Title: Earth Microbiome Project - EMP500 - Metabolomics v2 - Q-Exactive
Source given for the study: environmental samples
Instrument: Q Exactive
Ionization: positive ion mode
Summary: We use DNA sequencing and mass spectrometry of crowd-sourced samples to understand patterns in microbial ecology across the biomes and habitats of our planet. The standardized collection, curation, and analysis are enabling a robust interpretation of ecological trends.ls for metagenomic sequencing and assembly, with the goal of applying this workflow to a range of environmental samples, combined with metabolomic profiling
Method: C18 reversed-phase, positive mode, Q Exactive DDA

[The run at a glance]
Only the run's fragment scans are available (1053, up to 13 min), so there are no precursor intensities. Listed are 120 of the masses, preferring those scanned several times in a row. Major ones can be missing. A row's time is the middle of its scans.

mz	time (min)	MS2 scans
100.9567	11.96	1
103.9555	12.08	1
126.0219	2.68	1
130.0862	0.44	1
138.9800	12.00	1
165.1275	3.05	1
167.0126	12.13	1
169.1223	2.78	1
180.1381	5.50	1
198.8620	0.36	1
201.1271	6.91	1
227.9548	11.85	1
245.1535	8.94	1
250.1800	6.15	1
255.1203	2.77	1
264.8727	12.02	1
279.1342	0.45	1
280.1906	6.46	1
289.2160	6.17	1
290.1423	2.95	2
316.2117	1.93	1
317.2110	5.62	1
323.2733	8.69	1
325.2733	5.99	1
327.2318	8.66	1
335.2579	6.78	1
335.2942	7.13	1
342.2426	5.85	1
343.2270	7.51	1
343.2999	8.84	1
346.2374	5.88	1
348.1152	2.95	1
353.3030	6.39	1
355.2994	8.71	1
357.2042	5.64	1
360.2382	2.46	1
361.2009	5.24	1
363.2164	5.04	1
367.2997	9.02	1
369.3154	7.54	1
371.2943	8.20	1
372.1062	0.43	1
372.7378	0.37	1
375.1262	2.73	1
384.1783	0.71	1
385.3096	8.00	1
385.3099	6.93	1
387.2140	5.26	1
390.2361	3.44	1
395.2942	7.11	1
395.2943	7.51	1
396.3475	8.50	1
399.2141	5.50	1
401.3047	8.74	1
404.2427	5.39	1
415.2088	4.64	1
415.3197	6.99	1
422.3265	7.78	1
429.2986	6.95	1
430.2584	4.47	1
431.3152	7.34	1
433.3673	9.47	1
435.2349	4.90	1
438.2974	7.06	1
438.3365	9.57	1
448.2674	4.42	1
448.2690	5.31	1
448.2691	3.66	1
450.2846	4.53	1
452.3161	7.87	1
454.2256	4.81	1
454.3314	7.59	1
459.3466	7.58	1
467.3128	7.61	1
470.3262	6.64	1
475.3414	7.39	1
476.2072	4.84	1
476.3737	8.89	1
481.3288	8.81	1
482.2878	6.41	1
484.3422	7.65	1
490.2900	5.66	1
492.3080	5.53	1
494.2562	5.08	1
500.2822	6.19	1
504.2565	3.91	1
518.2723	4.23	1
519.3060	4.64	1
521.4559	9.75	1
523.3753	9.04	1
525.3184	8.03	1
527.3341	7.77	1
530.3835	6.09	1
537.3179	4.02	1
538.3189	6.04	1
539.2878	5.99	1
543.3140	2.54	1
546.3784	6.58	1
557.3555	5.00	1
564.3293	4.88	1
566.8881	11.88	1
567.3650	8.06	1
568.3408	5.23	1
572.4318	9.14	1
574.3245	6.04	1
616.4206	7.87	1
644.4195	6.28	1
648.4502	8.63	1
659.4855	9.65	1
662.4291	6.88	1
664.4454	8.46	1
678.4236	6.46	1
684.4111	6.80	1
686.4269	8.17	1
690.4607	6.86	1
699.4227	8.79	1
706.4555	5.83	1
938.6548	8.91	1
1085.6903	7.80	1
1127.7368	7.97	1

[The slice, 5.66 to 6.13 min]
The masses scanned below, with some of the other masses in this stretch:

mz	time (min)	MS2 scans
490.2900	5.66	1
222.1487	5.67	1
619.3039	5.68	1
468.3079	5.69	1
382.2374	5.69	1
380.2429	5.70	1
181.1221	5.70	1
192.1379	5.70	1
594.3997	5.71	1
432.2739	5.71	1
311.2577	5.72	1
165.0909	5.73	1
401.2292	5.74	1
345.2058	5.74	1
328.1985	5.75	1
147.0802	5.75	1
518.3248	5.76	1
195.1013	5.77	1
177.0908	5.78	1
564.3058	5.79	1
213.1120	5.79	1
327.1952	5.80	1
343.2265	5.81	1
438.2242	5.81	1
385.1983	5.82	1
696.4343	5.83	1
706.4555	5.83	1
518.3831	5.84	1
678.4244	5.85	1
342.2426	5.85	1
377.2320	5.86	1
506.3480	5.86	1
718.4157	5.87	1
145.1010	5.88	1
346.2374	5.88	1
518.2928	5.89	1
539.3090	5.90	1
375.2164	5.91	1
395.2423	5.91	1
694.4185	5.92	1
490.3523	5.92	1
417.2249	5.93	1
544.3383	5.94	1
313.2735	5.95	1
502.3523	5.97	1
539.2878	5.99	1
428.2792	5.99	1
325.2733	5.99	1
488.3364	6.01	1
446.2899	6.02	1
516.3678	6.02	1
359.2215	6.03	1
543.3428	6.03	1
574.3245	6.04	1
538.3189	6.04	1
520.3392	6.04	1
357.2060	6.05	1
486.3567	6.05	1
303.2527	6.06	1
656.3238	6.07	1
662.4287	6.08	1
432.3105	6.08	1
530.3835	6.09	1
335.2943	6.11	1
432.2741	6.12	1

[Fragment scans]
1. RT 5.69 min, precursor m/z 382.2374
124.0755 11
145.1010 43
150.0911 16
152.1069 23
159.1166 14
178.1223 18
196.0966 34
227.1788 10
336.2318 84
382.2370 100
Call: Composition C24H32NO3+; not identified further. Confidence 0.98.
Peaks:
  124.0755 C7H10NO+
  145.1010 C11H13+
  150.0911 C9H12NO+
  152.1069 C9H14NO+
  159.1166 C12H15+
  178.1223 C11H16NO+
  196.0966 C10H14NO3+
  227.1788 C17H23+
  336.2318 C23H30NO+ loss of CH2O2
  382.2370 precursor

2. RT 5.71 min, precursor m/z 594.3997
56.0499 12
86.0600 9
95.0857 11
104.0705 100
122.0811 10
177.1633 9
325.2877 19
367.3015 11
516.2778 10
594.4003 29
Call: Tentative composition C33H56NO8+. Confidence 0.54.
Peaks:
  56.0499 C3H6N+
  86.0600 C4H8NO+
  95.0857 C7H11+
  104.0705 C4H10NO2+
  122.0811 C4H12NO3+
  177.1633 C13H21+
  594.4003 precursor
Structure candidates for C33H52O8 [M+NH4]+, most likely first:
  calcidiol 3-O-(beta-glucuronide), C=C1CCC(OC2OC(C(=O)O)C(O)C(O)C2O)CC1=CC=C1CCCC2(C)C1CCC2C(C)CCCC(C)(C)O 0.18
  calcidiol 25-O-(beta-glucuronide), C=C1CCC(O)CC1=CC=C1CCCC2(C)C1CCC2C(C)CCCC(C)(C)OC1OC(C(=O)O)C(O)C(O)C1O 0.08
  not listed 0.74

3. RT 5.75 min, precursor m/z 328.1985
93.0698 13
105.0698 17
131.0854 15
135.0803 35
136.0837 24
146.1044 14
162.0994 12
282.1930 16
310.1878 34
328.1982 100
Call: Tentative composition C21H27O3+. The selected precursor is its M+1 isotope peak. Confidence 0.89.

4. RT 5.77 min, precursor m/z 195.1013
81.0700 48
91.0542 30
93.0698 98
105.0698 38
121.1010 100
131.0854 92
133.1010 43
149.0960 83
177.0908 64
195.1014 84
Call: Composition C11H15O3+; not identified further. Confidence 1.00.
Peaks:
  81.0700 C6H9+
  91.0542 C7H7+
  93.0698 C7H9+
  105.0698 C8H9+ loss of C3H6O3
  131.0854 C10H11+ loss of CH2O2 + H2O
  149.0960 C10H13O+ loss of CH2O2
  177.0908 C11H13O2+ loss of H2O
  195.1014 precursor

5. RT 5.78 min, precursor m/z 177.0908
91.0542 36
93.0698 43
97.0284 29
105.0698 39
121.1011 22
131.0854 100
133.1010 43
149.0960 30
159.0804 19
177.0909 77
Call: Composition C11H13O2+; not identified further. Confidence 1.00.
Peaks:
  91.0542 C7H7+ loss of C4H6O2
  93.0698 C7H9+ loss of C4H4O2
  97.0284 C5H5O2+ loss of C6H8
  105.0698 C8H9+ loss of C3H4O2
  131.0854 C10H11+ loss of CH2O2
  149.0960 C10H13O+ loss of CO
  159.0804 C11H11O+ loss of H2O
  177.0909 precursor

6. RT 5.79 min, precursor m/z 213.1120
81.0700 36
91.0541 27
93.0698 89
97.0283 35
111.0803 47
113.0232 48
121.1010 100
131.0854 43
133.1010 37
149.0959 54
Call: Composition C11H17O4+; not identified further. Confidence 0.99.
Peaks:
  81.0700 C6H9+
  91.0541 C7H7+
  93.0698 C7H9+
  97.0283 C5H5O2+
  111.0803 C7H11O+
  113.0232 C5H5O3+
  131.0854 C10H11+
  149.0959 C10H13O+ loss of CH2O2 + H2O

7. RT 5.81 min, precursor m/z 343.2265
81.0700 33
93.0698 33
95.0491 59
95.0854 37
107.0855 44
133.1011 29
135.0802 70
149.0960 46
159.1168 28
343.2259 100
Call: Composition C22H31O3+; not identified further. Confidence 1.00.
Peaks:
  81.0700 C6H9+
  93.0698 C7H9+
  95.0491 C6H7O+
  95.0854 C7H11+
  107.0855 C8H11+
  135.0802 C9H11O+
  149.0960 C10H13O+
  159.1168 C12H15+
  343.2259 precursor

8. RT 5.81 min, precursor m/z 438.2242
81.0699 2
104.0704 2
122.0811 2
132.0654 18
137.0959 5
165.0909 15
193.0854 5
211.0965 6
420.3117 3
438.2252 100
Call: Low-mass fragments fit 137.0959 C9H13O+, 132.0654 C5H10NO3+, 122.0811 C4H12NO3+, 104.0704 C4H10NO2+, 81.0699 C6H9+. Tentative formulas, best first: C19H37NO8P+ 0.09. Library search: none.

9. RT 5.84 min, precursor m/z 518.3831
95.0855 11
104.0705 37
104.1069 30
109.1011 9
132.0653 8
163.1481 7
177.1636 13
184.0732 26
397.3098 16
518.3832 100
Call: Level 4: C31H52NO5+.
Peaks:
  95.0855 C7H11+
  104.0705 C4H10NO2+
  104.1069 C5H14NO+
  109.1011 C8H13+
  132.0653 C5H10NO3+
  163.1481 C12H19+
  177.1636 C13H21+
  397.3098 C27H41O2+
  518.3832 precursor

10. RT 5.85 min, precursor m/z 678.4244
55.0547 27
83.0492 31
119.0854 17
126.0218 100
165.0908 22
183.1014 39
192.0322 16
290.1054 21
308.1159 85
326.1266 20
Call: Tentative composition C34H64NO10S+. Confidence 0.65.
Peaks:
  55.0547 C4H7+
  83.0492 C5H7O+
  119.0854 C9H11+
  126.0218 C2H8NO3S+
  165.0908 C10H13O2+
  183.1014 C10H15O3+
  192.0322 C6H10NO4S+
  290.1054 C12H20NO5S+
  308.1159 C12H22NO6S+
  326.1266 C12H24NO7S+

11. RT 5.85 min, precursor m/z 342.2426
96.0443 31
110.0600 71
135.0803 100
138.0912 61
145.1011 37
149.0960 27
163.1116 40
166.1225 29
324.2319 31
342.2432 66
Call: Composition C22H32NO2+; not identified further. Confidence 0.99.
Peaks:
  96.0443 C5H6NO+
  110.0600 C6H8NO+
  135.0803 C9H11O+
  138.0912 C8H12NO+
  145.1011 C11H13+
  149.0960 C10H13O+
  163.1116 C11H15O+
  166.1225 C10H16NO+
  324.2319 C22H30NO+ loss of H2O
  342.2432 precursor

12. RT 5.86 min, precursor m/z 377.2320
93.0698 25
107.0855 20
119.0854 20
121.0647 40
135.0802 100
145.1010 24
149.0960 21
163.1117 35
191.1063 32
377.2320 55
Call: Composition C22H33O5+; not identified further. Confidence 1.00.
Peaks:
  93.0698 C7H9+
  107.0855 C8H11+
  119.0854 C9H11+
  121.0647 C8H9O+
  135.0802 C9H11O+
  145.1010 C11H13+
  149.0960 C10H13O+
  163.1117 C11H15O+
  191.1063 C12H15O2+
  377.2320 precursor

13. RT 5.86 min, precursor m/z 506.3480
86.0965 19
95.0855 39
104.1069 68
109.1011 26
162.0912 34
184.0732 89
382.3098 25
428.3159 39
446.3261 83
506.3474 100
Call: Losses from the precursor: C2H4O2 to 446.3261. Tentative formulas, best first: C29H48NO6+ 0.73. If C29H48NO6+: fragments: 446.3261 C27H44NO4+, 428.3159 C27H42NO3+, 382.3098 C26H40NO+, 162.0912 C10H12NO+, 109.1011 C8H13+, 104.1069 C5H14NO+, 95.0855 C7H11+, 86.0965 C5H12N+. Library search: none.

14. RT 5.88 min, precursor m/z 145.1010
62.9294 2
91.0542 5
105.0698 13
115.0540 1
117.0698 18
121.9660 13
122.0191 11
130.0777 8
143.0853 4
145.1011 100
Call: Composition C11H13+; not identified further. Confidence 1.00.
Peaks:
  91.0542 C7H7+ loss of C4H6
  105.0698 C8H9+ loss of C3H4
  115.0540 C9H7+ loss of C2H6
  117.0698 C9H9+ loss of C2H4
  130.0777 C10H10+•
  145.1011 precursor
Structure candidates for C11H14O [M+H-H2O]+, most likely first:
  4-methyl-1,2,3,4-tetrahydronaphthalen-1-ol, CC1CCC(O)c2ccccc21 0.04
  1-methyl-3,4-dihydro-2H-naphthalen-1-ol, CC1(O)CCCc2ccccc21 0.04
  2,2-dimethyl-1,3-dihydroinden-1-ol, CC1(C)Cc2ccccc2C1O 0.03
  not listed 0.89

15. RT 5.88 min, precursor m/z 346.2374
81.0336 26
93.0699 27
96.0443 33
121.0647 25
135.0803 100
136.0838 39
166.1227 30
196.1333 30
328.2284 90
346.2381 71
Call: C21H32NO3+; most likely C21H31NO3 as [M+H]+. No structure assigned. Confidence 0.85.
Peaks:
  81.0336 C5H5O+
  93.0699 C7H9+
  96.0443 C5H6NO+
  121.0647 C8H9O+
  135.0803 C9H11O+
  166.1227 C10H16NO+
  196.1333 C11H18NO2+
  346.2381 precursor

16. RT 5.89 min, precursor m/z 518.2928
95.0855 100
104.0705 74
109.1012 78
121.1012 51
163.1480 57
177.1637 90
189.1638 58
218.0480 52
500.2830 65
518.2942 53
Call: Formula only (level 4): ion C29H44NO5S+; adduct uncertain.
Peaks:
  95.0855 C7H11+
  104.0705 C4H10NO2+
  109.1012 C8H13+
  163.1480 C12H19+
  177.1637 C13H21+
  189.1638 C14H21+
  218.0480 C8H12NO4S+
  500.2830 C29H42NO4S+ loss of H2O
  518.2942 precursor

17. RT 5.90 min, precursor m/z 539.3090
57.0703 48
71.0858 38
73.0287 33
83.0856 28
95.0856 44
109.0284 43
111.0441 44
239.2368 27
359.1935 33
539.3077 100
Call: Tentative composition C24H48N2O9P+. Another ion of the same compound would help confirm this. Confidence 0.64.
Peaks:
  57.0703 C4H9+
  71.0858 C5H11+
  73.0287 C3H5O2+
  83.0856 C6H11+
  95.0856 C7H11+
  109.0284 C6H5O2+
  111.0441 C6H7O2+
  239.2368 C16H31O+
  359.1935 C13H32N2O7P+
  539.3077 precursor

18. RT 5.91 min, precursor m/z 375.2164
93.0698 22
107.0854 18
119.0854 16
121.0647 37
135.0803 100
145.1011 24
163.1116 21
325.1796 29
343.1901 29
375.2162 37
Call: C22H31O5+; most likely C22H30O5 as [M+H]+. No structure assigned. Confidence 0.82.
Peaks:
  93.0698 C7H9+
  107.0854 C8H11+
  119.0854 C9H11+
  121.0647 C8H9O+
  135.0803 C9H11O+
  145.1011 C11H13+
  163.1116 C11H15O+
  325.1796 C21H25O3+
  343.1901 C21H27O4+ loss of CH4O
  375.2162 precursor

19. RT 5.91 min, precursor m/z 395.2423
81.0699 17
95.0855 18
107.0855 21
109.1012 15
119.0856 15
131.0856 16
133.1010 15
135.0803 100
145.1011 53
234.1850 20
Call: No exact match. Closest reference: a known compound, CC(=O)OC1C(=O)C(C)=C(CCC(C)CC(=O)O)C2(C)CCCC(C)(C)C12 ([M+H]+ 379.2479), shifted by +15.9949 (+O). (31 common, 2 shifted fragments) Likely C22H34O6, observed as [M+H]+. The formula is firmer than the structure.
Peaks:
  81.0699 C6H9+
  95.0855 C7H11+
  107.0855 C8H11+
  109.1012 C8H13+
  119.0856 C9H11+
  131.0856 C10H11+
  135.0803 C9H11O+
  145.1011 C11H13+

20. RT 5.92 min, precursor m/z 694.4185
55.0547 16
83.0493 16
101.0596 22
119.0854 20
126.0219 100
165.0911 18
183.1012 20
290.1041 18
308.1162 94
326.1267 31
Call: Low-mass fragments fit 165.0911 C10H13O2+, 119.0854 C9H11+, 101.0596 C5H9O2+, 83.0493 C5H7O+. Formula: undetermined. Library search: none.

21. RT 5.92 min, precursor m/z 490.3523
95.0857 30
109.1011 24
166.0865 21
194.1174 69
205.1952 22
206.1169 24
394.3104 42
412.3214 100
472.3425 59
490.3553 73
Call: Composition C29H48NO5+; not identified further. Confidence 0.99.
Peaks:
  95.0857 C7H11+
  109.1011 C8H13+
  166.0865 C9H12NO2+
  194.1174 C11H16NO2+
  205.1952 C15H25+
  206.1169 C12H16NO2+
  394.3104 C27H40NO+
  412.3214 C27H42NO2+ loss of C2H6O3
  472.3425 C29H46NO4+ loss of H2O
  490.3553 precursor

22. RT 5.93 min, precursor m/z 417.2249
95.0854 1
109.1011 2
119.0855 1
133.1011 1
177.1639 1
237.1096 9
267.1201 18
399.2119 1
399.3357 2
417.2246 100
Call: Appears at about the same time as scan 19, and together they fit one molecule, C22H34O6, as [M+H]+ there and [M+Na]+ here. So this ion is probably C22H34NaO6+.
Peaks:
  95.0854 C7H11+
  109.1011 C8H13+
  119.0855 C9H11+
  177.1639 C13H21+
  237.1096 C11H18NaO4+
  267.1201 C12H20NaO5+
  417.2246 precursor

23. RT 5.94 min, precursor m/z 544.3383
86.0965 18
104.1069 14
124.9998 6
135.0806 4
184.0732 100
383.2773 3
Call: Level 3: LPC 20:4 | C28H50NO7P | [M+H]+.
Peaks:
  86.0965 C5H12N+
  104.1069 C5H14NO+
  124.9998 C2H6O4P+
  184.0732 C5H15NO4P+

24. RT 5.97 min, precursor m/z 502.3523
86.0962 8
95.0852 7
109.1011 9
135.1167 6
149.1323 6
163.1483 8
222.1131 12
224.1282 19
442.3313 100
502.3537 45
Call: Composition C30H48NO5+; not identified further. Confidence 1.00.
Peaks:
  86.0962 C5H12N+
  95.0852 C7H11+
  109.1011 C8H13+
  149.1323 C11H17+
  163.1483 C12H19+
  222.1131 C12H16NO3+
  224.1282 C12H18NO3+
  442.3313 C28H44NO3+ loss of C2H4O2
  502.3537 precursor

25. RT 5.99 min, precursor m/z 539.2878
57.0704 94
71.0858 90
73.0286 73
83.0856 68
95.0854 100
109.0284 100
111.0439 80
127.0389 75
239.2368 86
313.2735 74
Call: Tentative composition C25H47O10S+. Another ion of the same compound would help confirm this. Confidence 0.76.
Peaks:
  57.0704 C4H9+
  71.0858 C5H11+
  73.0286 C3H5O2+
  83.0856 C6H11+
  95.0854 C7H11+
  109.0284 C6H5O2+
  111.0439 C6H7O2+
  127.0389 C6H7O3+
  239.2368 C16H31O+
  313.2735 C19H37O3+

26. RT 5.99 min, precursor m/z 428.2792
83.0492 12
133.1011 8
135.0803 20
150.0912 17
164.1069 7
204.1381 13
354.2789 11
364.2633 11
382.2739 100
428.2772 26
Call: Composition C26H38NO4+; not identified further. Confidence 1.00. Class: Prenol lipids.
Peaks:
  83.0492 C5H7O+
  135.0803 C9H11O+
  150.0912 C9H12NO+
  164.1069 C10H14NO+
  204.1381 C13H18NO+
  354.2789 C24H36NO+ loss of C2H2O3
  364.2633 C25H34NO+ loss of CH2O2 + H2O
  382.2739 C25H36NO2+ loss of CH2O2
  428.2772 precursor

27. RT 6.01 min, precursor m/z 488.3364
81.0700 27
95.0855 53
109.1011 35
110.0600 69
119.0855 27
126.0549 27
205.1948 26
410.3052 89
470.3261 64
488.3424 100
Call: Composition C29H46NO5+; not identified further. Confidence 1.00.
Peaks:
  81.0700 C6H9+
  95.0855 C7H11+
  109.1011 C8H13+
  110.0600 C6H8NO+
  119.0855 C9H11+
  126.0549 C6H8NO2+
  205.1948 C15H25+
  410.3052 C27H40NO2+ loss of C2H6O3
  470.3261 C29H44NO4+ loss of H2O
  488.3424 precursor

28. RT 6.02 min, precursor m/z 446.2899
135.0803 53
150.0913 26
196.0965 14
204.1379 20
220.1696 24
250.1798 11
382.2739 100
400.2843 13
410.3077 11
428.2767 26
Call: Composition C26H40NO5+; not identified further. Confidence 1.00.
Peaks:
  135.0803 C9H11O+
  150.0913 C9H12NO+
  196.0965 C10H14NO3+
  204.1379 C13H18NO+
  220.1696 C14H22NO+
  250.1798 C15H24NO2+
  382.2739 C25H36NO2+ loss of CH2O2 + H2O
  400.2843 C25H38NO3+ loss of CH2O2

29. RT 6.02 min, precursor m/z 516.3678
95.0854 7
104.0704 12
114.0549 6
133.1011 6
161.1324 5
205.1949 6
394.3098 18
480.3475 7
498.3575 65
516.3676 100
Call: Composition C31H50NO5+; not identified further. Confidence 0.98.
Peaks:
  95.0854 C7H11+
  104.0704 C4H10NO2+
  114.0549 C5H8NO2+
  161.1324 C12H17+
  205.1949 C15H25+
  394.3098 C27H40NO+
  480.3475 C31H46NO3+ loss of 2 H2O
  498.3575 C31H48NO4+ loss of H2O
  516.3676 precursor

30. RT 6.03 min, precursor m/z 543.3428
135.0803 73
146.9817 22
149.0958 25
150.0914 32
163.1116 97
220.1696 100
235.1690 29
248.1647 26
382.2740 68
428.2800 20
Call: Composition C31H47N2O6+; not identified further. Confidence 0.93.
Peaks:
  135.0803 C9H11O+
  149.0958 C10H13O+
  150.0914 C9H12NO+
  163.1116 C11H15O+
  220.1696 C14H22NO+
  235.1690 C15H23O2+
  248.1647 C15H22NO2+
  382.2740 C25H36NO2+
  428.2800 C26H38NO4+

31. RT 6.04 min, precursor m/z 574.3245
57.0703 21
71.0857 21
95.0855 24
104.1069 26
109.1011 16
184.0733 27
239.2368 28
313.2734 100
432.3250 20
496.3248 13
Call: Composition C25H52NO11S+; not identified further. Confidence 0.99. Class: Glycerolipids.
Peaks:
  57.0703 C4H9+
  71.0857 C5H11+
  95.0855 C7H11+
  109.1011 C8H13+
  239.2368 C16H31O+
  313.2734 C19H37O3+

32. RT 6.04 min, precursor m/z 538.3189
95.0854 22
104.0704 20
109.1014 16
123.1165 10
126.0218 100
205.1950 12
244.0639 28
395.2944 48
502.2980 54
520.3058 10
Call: Tentative composition C29H48NO6S+. Confidence 0.77.
Peaks:
  95.0854 C7H11+
  104.0704 C4H10NO2+
  109.1014 C8H13+
  126.0218 C2H8NO3S+
  205.1950 C15H25+
  244.0639 C10H14NO4S+
  395.2944 C27H39O2+
  502.2980 C29H44NO4S+ loss of 2 H2O

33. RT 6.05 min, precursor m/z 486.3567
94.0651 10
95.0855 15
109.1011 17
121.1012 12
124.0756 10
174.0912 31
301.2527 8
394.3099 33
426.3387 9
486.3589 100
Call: C30H48NO4+; most likely C30H47NO4 as [M+H]+. No structure assigned. Confidence 0.71.
Peaks:
  94.0651 C6H8N+
  95.0855 C7H11+
  109.1011 C8H13+
  124.0756 C7H10NO+
  174.0912 C11H12NO+
  301.2527 C21H33O+
  394.3099 C27H40NO+ loss of C3H8O3
  486.3589 precursor

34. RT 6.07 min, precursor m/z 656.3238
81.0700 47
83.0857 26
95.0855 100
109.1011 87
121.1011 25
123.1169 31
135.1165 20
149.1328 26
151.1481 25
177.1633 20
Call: Low-mass fragments fit 151.1481 C11H19+, 149.1328 C11H17+, 109.1011 C8H13+, 95.0855 C7H11+, 83.0857 C6H11+, 81.0700 C6H9+. Formula: undetermined. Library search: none.

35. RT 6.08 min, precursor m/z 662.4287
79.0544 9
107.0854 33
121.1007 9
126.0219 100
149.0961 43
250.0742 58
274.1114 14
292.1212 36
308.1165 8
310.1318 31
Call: Tentative composition C34H64NO9S+. Confidence 0.74.
Peaks:
  79.0544 C6H7+
  107.0854 C8H11+
  126.0219 C2H8NO3S+
  149.0961 C10H13O+
  250.0742 C9H16NO5S+
  274.1114 C12H20NO4S+
  292.1212 C12H22NO5S+
  308.1165 C12H22NO6S+
  310.1318 C12H24NO6S+

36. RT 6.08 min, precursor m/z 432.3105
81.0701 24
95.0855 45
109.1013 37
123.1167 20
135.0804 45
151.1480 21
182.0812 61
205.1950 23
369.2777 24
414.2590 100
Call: Composition C26H42NO4+; not identified further. Confidence 0.98.
Peaks:
  81.0701 C6H9+
  95.0855 C7H11+
  109.1013 C8H13+
  135.0804 C9H11O+
  151.1480 C11H19+
  182.0812 C9H12NO3+
  205.1950 C15H25+
  369.2777 C25H37O2+ loss of CH5NO2

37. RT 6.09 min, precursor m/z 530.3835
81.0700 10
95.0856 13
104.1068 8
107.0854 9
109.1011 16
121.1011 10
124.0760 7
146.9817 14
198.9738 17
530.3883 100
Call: Low-mass fragments fit 124.0760 C7H10NO+, 109.1011 C8H13+, 107.0854 C8H11+, 104.1068 C5H14NO+, 95.0856 C7H11+, 81.0700 C6H9+. Formula: undetermined. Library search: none.

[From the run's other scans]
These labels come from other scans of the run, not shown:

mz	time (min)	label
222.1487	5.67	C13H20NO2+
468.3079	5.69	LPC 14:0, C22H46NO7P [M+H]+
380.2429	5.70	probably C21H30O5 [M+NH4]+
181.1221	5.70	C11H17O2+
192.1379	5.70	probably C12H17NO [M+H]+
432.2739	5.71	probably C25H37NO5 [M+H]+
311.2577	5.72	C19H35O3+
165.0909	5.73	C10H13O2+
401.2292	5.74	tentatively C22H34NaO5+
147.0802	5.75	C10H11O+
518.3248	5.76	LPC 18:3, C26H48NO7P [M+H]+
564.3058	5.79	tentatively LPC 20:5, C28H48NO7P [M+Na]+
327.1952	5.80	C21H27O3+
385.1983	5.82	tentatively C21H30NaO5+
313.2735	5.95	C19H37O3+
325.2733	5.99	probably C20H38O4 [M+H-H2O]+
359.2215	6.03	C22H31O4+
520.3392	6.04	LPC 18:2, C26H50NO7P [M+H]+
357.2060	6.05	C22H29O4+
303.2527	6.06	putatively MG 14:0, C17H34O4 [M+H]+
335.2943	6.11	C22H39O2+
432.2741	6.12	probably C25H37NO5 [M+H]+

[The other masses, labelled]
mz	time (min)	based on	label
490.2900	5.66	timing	probably [M+Na]+ of the molecule that gives 468.3079 (LPC 14:0)
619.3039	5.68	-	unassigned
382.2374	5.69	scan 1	C24H32NO3+
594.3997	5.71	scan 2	tentatively C33H56NO8+
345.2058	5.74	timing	probably [M+H-H2O]+ of the molecule that gives 380.2429 (C21H30O5)
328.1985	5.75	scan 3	perhaps an isotope peak of C21H27O3+
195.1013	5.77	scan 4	C11H15O3+
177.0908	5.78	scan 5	C11H13O2+
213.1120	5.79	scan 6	C11H17O4+
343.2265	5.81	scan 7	C22H31O3+
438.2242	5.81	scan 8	unassigned
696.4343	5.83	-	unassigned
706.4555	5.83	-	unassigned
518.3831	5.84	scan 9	C31H52NO5+
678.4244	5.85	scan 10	tentatively C34H64NO10S+
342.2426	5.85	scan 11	C22H32NO2+
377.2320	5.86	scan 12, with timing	probably [M+H-H2O]+ of the molecule that gives 395.2423 (C22H34O6)
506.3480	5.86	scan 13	unassigned
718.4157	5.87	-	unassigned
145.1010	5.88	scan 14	C11H13+
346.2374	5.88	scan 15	probably C21H31NO3 [M+H]+
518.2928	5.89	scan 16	C29H44NO5S+
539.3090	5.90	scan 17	tentatively C24H48N2O9P+
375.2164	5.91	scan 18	probably C22H30O5 [M+H]+
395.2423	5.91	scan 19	probably C22H34O6 [M+H]+
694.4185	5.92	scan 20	unassigned
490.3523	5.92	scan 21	C29H48NO5+
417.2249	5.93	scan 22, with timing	probably [M+Na]+ of the molecule that gives 395.2423 (C22H34O6)
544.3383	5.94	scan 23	LPC 20:4, C28H50NO7P [M+H]+
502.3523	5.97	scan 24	C30H48NO5+
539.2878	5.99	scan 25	tentatively C25H47O10S+
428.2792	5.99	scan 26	C26H38NO4+
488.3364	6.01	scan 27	C29H46NO5+
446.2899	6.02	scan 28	C26H40NO5+
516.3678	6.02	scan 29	C31H50NO5+
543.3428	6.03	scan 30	C31H47N2O6+
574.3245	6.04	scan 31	C25H52NO11S+
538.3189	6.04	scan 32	tentatively C29H48NO6S+
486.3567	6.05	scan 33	probably C30H47NO4 [M+H]+
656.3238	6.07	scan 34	unassigned
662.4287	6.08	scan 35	tentatively C34H64NO9S+
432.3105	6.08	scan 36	C26H42NO4+
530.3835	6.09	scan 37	unassigned

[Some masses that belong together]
- At 5.69 min, 2 masses probably come from one molecule, LPC 14:0 (C22H46NO7P): 468.3079 [M+H]+ and 490.2900 [M+Na]+.
- At 5.70 min, 2 masses probably come from one molecule, C21H30O5: 380.2429 [M+NH4]+ and 345.2058 [M+H-H2O]+.
- At 5.91 min, 3 masses probably come from one molecule, C22H34O6: 395.2423 [M+H]+, 417.2249 [M+Na]+ and 377.2320 [M+H-H2O]+.